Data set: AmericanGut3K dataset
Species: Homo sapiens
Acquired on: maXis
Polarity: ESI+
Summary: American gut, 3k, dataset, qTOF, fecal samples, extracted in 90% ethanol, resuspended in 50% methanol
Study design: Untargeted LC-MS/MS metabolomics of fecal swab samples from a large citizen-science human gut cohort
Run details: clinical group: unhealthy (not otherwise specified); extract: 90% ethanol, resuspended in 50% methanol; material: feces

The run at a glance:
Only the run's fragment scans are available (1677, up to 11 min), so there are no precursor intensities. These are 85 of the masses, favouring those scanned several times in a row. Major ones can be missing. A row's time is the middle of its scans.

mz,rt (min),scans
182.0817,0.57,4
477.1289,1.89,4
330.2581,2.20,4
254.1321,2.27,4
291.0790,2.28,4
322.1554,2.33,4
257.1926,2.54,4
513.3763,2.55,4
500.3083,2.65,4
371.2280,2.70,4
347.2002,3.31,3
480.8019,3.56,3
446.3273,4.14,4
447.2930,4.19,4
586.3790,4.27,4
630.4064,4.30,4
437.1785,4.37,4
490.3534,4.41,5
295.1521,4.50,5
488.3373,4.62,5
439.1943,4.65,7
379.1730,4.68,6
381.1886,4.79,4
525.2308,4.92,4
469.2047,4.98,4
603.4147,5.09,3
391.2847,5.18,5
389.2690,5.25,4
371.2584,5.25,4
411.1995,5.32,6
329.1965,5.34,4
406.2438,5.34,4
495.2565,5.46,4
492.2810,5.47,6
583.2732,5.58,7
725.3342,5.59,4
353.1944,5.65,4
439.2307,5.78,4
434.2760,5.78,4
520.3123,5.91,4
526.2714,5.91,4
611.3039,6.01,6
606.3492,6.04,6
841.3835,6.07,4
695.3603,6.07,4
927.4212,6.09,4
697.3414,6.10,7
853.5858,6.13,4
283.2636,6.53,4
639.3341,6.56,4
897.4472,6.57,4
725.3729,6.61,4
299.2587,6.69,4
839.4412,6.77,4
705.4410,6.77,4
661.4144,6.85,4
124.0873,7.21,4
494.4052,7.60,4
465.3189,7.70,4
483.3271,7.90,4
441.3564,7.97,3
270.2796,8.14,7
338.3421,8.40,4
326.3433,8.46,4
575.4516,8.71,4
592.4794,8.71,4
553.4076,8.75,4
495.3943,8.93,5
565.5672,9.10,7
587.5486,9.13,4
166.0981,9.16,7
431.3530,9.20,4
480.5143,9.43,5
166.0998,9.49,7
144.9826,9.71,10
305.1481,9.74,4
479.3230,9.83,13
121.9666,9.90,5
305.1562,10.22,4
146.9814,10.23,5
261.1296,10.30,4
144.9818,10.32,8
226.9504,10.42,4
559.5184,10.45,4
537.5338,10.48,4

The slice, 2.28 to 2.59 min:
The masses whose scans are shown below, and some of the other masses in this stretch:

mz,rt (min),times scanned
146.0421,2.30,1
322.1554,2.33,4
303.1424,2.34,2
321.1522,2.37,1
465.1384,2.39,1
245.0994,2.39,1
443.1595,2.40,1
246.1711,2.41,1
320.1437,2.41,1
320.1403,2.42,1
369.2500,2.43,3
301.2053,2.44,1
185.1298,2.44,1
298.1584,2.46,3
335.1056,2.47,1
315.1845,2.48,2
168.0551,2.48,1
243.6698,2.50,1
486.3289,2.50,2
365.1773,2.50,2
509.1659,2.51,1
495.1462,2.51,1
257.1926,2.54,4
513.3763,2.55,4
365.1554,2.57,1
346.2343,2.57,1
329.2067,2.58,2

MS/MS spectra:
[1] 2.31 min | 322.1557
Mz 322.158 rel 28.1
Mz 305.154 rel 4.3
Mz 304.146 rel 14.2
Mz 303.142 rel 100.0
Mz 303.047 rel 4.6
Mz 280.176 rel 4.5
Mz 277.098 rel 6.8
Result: Tentative composition C19H20N3O2+. This scan alone may not settle the call.

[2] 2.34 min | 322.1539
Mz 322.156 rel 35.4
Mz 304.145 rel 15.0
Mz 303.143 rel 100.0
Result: Tentative composition C19H20N3O2+. This scan alone may not settle the call.

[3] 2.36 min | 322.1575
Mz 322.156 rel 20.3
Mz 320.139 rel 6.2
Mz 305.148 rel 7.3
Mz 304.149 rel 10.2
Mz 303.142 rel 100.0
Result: Tentative composition C19H20N3O2+.

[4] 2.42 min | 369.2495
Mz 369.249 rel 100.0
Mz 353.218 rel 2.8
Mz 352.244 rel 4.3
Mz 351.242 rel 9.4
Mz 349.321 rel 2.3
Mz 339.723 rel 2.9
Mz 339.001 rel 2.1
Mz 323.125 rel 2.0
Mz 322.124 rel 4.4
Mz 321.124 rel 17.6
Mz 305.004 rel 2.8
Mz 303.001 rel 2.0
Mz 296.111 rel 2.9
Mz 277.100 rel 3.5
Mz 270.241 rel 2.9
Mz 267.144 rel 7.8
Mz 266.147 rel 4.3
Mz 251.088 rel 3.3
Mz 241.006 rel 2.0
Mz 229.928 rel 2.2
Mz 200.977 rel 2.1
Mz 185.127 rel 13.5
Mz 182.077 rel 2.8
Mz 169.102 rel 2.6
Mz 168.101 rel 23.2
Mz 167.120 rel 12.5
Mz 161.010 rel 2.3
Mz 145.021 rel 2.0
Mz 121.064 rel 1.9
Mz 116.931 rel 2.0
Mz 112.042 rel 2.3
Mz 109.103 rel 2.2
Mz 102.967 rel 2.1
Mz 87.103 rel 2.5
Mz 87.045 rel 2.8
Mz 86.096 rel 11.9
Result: Tentative composition C18H33N4O4+.

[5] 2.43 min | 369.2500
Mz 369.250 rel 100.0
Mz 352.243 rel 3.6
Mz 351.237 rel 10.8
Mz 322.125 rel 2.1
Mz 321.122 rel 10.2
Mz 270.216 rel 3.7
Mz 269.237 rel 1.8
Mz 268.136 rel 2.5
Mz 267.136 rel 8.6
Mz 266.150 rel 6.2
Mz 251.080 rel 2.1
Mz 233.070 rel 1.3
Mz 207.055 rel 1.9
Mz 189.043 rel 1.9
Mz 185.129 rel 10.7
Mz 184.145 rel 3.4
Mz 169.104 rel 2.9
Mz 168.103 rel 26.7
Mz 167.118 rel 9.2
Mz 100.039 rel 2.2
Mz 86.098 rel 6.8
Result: Ion formula C18H33N4O4+; adduct and structure open. (p = 1.00).
Peak formulas, by exact mass: m/z 369.250 precursor; m/z 351.237 C18H31N4O3+ loss of H2O; m/z 270.216 C14H28N3O2+ loss of C4H5NO2; m/z 266.150 C13H20N3O3+; m/z 185.129 C9H17N2O2+; m/z 184.145 C9H18N3O+; m/z 168.103 C9H14NO2+; m/z 167.118 C9H15N2O+; m/z 100.039 C4H6NO2+

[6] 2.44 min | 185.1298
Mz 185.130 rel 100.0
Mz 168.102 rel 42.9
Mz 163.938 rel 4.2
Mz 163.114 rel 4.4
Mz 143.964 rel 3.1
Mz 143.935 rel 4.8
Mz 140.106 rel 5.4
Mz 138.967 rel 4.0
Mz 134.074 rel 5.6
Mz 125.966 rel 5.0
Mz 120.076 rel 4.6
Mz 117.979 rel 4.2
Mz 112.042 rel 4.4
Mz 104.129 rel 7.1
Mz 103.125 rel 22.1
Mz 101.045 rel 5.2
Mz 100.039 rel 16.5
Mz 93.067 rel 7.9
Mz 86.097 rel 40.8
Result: Precursor loses NH3 to 168.102. Low-mass fragments fit 100.039 C4H6NO2+, 86.097 C5H12N+. Commonly read as 86.097 (leucine or isoleucine immonium), though other structures fit.

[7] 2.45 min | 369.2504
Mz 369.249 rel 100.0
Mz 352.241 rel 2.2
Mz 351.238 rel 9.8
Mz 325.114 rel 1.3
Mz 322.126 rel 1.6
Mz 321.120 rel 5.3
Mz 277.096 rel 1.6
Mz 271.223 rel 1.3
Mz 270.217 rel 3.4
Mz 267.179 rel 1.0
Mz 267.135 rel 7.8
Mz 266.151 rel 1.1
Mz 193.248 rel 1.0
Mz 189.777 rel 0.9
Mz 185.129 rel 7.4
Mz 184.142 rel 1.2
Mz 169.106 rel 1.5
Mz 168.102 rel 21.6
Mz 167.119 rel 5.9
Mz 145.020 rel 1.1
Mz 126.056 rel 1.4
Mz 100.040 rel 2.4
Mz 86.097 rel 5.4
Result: [M+H]+ of C18H32N4O4; a weak lead is 1,6,12,17-tetrazacyclodocosane-2,5,13,16-tetrone, O=C1CCC(=O)NCCCCCNC(=O)CCC(=O)NCCCCCN1 or something close to it. (p = 0.51). Likely class: Lactams.
Structure candidates for C18H32N4O4 [M+H]+, most likely first: 1,6,12,17-tetrazacyclodocosane-2,5,13,16-tetrone, O=C1CCC(=O)NCCCCCNC(=O)CCC(=O)NCCCCCN1: 35%; other: 65%
Peak formulas, by exact mass: m/z 369.249 precursor; m/z 351.238 C18H31N4O3+ loss of H2O; m/z 270.217 C14H28N3O2+ loss of C4H5NO2; m/z 267.135 C13H19N2O4+; m/z 185.129 C9H17N2O2+; m/z 168.102 C9H14NO2+; m/z 126.056 C6H8NO2+; m/z 100.040 C4H6NO2+

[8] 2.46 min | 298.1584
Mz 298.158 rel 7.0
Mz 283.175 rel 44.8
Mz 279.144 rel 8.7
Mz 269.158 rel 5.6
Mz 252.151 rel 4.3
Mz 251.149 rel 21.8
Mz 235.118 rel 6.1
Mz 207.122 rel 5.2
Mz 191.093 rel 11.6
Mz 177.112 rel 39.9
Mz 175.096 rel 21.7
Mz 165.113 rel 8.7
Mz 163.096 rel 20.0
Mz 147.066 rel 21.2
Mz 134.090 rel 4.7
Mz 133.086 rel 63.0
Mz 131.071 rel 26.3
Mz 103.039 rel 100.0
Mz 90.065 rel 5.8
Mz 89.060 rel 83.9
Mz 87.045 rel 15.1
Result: Low-mass fragments fit 89.060 C4H9O2+. Commonly read as 89.060 (polyethylene glycol unit), though other structures fit.

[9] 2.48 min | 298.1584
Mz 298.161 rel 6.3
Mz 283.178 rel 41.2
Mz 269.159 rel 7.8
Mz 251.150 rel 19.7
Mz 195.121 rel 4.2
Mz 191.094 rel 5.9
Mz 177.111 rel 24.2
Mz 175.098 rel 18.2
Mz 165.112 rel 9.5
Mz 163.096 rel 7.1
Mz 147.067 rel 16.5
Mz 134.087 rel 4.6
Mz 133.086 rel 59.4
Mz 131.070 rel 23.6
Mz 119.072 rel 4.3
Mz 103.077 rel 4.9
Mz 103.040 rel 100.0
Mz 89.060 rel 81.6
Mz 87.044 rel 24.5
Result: Low-mass fragments fit 89.060 C4H9O2+, 87.044 C4H7O2+. Commonly read as 89.060 (polyethylene glycol unit), though other structures fit.

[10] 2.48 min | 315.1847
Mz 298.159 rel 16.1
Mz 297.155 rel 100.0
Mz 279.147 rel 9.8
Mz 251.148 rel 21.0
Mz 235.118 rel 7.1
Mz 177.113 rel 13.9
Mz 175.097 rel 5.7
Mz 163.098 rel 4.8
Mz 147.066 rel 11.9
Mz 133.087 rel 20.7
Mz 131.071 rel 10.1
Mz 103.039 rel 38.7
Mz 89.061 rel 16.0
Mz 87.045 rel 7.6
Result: Likely magnesium adduct ion: MgC15H31O3S+. (p = 0.50)

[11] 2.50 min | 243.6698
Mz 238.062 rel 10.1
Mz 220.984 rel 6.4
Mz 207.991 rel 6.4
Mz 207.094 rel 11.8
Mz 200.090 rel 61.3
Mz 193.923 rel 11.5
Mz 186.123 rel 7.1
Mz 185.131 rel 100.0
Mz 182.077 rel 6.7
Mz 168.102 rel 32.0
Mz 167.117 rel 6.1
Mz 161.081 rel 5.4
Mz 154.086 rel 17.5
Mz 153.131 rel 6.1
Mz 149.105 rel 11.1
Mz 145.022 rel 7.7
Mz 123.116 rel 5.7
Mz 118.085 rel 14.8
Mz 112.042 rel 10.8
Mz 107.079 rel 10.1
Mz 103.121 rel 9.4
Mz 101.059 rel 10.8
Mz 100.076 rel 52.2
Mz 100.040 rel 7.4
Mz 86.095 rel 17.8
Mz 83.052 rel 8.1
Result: Unknown.

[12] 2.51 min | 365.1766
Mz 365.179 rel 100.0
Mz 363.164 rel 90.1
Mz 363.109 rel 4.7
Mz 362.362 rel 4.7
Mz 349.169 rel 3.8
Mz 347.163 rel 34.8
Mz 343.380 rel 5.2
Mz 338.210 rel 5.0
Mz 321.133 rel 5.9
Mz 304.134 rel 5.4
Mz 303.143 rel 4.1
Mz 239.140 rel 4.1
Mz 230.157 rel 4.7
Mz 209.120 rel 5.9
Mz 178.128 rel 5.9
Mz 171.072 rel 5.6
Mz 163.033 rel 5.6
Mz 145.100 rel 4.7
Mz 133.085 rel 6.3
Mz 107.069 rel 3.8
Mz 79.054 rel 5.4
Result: Tentative composition C21H22FN4O+. This scan alone may not settle the call.

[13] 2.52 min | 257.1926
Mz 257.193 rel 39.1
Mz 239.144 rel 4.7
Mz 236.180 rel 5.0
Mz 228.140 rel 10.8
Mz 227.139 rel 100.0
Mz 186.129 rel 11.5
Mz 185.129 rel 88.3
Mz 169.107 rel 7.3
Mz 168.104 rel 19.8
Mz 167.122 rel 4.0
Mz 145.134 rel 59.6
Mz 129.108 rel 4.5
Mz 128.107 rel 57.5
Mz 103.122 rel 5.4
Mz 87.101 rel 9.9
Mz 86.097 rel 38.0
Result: No confident match or formula.

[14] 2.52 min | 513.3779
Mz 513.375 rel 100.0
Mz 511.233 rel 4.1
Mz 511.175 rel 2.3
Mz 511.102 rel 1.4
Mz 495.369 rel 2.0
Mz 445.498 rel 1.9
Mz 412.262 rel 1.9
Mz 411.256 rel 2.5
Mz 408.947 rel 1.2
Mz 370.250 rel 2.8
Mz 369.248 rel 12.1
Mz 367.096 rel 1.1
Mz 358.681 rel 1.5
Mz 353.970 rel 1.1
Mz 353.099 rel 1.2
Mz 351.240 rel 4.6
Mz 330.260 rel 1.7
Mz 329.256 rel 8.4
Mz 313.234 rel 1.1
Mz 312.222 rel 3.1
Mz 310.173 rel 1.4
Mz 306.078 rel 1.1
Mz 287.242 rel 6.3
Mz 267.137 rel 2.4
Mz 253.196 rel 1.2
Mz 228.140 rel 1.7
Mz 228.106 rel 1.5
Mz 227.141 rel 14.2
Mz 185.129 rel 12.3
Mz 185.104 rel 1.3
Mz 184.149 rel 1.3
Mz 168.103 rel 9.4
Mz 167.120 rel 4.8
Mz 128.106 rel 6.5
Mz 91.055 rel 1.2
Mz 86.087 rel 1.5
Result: Tentatively CC(=O)NCCCCCNC(=O)CCC(=O)NCCCCCNC(=O)CCC(=O)NCCCCCN (C25H48N6O5, [M+H]+). (p = 0.53).
Structure candidates for C25H48N6O5 [M+H]+, most likely first: CC(=O)NCCCCCNC(=O)CCC(=O)NCCCCCNC(=O)CCC(=O)NCCCCCN: 53%; other: 47%
Peak formulas, by exact mass: m/z 513.375 precursor; m/z 369.248 C18H33N4O4+; m/z 313.234 C14H29N6O2+; m/z 312.222 C11H30N5O5+; m/z 287.242 C14H31N4O2+; m/z 267.137 C18H19O2+; m/z 253.196 C8H25N6O3+; m/z 185.129 C9H17N2O2+; m/z 185.104 C7H13N4O2+; m/z 128.106 C7H14NO+; m/z 91.055 C7H7+

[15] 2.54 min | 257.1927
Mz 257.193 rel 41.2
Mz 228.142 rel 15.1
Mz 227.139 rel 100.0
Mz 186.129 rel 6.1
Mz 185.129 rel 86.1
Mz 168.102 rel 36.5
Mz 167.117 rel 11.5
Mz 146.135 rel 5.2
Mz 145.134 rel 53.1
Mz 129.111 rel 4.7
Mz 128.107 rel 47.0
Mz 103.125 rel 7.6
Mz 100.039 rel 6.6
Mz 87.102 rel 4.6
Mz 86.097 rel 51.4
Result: Unassigned.

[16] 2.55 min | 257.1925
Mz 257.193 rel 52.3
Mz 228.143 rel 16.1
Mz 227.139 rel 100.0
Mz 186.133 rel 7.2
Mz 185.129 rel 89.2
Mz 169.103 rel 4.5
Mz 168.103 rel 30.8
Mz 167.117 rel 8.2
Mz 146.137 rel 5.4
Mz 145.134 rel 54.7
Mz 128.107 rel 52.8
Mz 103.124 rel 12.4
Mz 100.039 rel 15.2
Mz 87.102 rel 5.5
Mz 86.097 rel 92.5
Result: No confident match or formula.

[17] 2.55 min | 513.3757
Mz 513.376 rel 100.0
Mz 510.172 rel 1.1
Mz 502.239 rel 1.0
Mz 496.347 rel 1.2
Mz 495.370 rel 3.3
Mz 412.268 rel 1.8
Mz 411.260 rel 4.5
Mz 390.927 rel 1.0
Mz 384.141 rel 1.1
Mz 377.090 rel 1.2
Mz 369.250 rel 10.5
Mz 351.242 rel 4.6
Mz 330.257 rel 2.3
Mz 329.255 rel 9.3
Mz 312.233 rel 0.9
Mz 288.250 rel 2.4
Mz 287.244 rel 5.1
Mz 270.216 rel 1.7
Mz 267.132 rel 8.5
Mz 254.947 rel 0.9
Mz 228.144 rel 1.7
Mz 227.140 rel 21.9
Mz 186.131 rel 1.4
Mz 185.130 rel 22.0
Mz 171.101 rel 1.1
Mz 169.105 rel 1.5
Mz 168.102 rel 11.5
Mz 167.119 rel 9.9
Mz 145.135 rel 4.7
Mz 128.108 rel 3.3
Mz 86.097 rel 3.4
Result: Ion formula C25H49N6O5+; adduct and structure open. (p = 0.99).
Peak formulas, by exact mass: m/z 513.376 precursor; m/z 496.347 C25H46N5O5+ loss of NH3; m/z 411.260 C20H35N4O5+; m/z 351.242 C23H31N2O+; m/z 329.255 C16H33N4O3+; m/z 287.244 C14H31N4O2+; m/z 267.132 C13H19N2O4+; m/z 227.140 C14H17N3+•; m/z 171.101 C9H15O3+; m/z 168.102 C9H14NO2+; m/z 86.097 C5H12N+

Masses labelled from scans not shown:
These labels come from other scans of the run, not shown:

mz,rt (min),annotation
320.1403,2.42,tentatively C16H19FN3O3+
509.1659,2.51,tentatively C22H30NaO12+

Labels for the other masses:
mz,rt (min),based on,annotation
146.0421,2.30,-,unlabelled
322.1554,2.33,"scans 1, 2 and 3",tentatively C19H20N3O2+
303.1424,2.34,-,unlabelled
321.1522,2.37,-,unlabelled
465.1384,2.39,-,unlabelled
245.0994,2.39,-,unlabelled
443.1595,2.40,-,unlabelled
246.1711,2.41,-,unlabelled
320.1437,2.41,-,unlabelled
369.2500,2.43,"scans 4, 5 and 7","tentatively 1,6,12,17-tetrazacyclodocosane-2,5,13,16-tetrone or an isomer, C18H32N4O4 [M+H]+"
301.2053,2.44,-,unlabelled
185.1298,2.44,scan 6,unlabelled
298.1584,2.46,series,"likely an ethoxylated polymer, in a series 44.026 Da apart in neutral mass"
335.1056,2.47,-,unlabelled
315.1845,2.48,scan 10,probably a magnesium adduct ion
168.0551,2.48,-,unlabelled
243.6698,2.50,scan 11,unlabelled
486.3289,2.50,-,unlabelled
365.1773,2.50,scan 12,tentatively C21H22FN4O+
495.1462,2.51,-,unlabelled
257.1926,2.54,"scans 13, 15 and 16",unlabelled
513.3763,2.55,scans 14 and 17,"tentatively CC(=O)NCCCCCNC(=O)CCC(=O)NCCCCCNC(=O)CCC(=O)NCCCCCN, C25H48N6O5 [M+H]+, usually a lab contaminant"
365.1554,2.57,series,"likely an ethoxylated polymer, in a series 44.026 Da apart in neutral mass"
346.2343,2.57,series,"likely an ethoxylated polymer, in a series 44.026 Da apart in neutral mass"
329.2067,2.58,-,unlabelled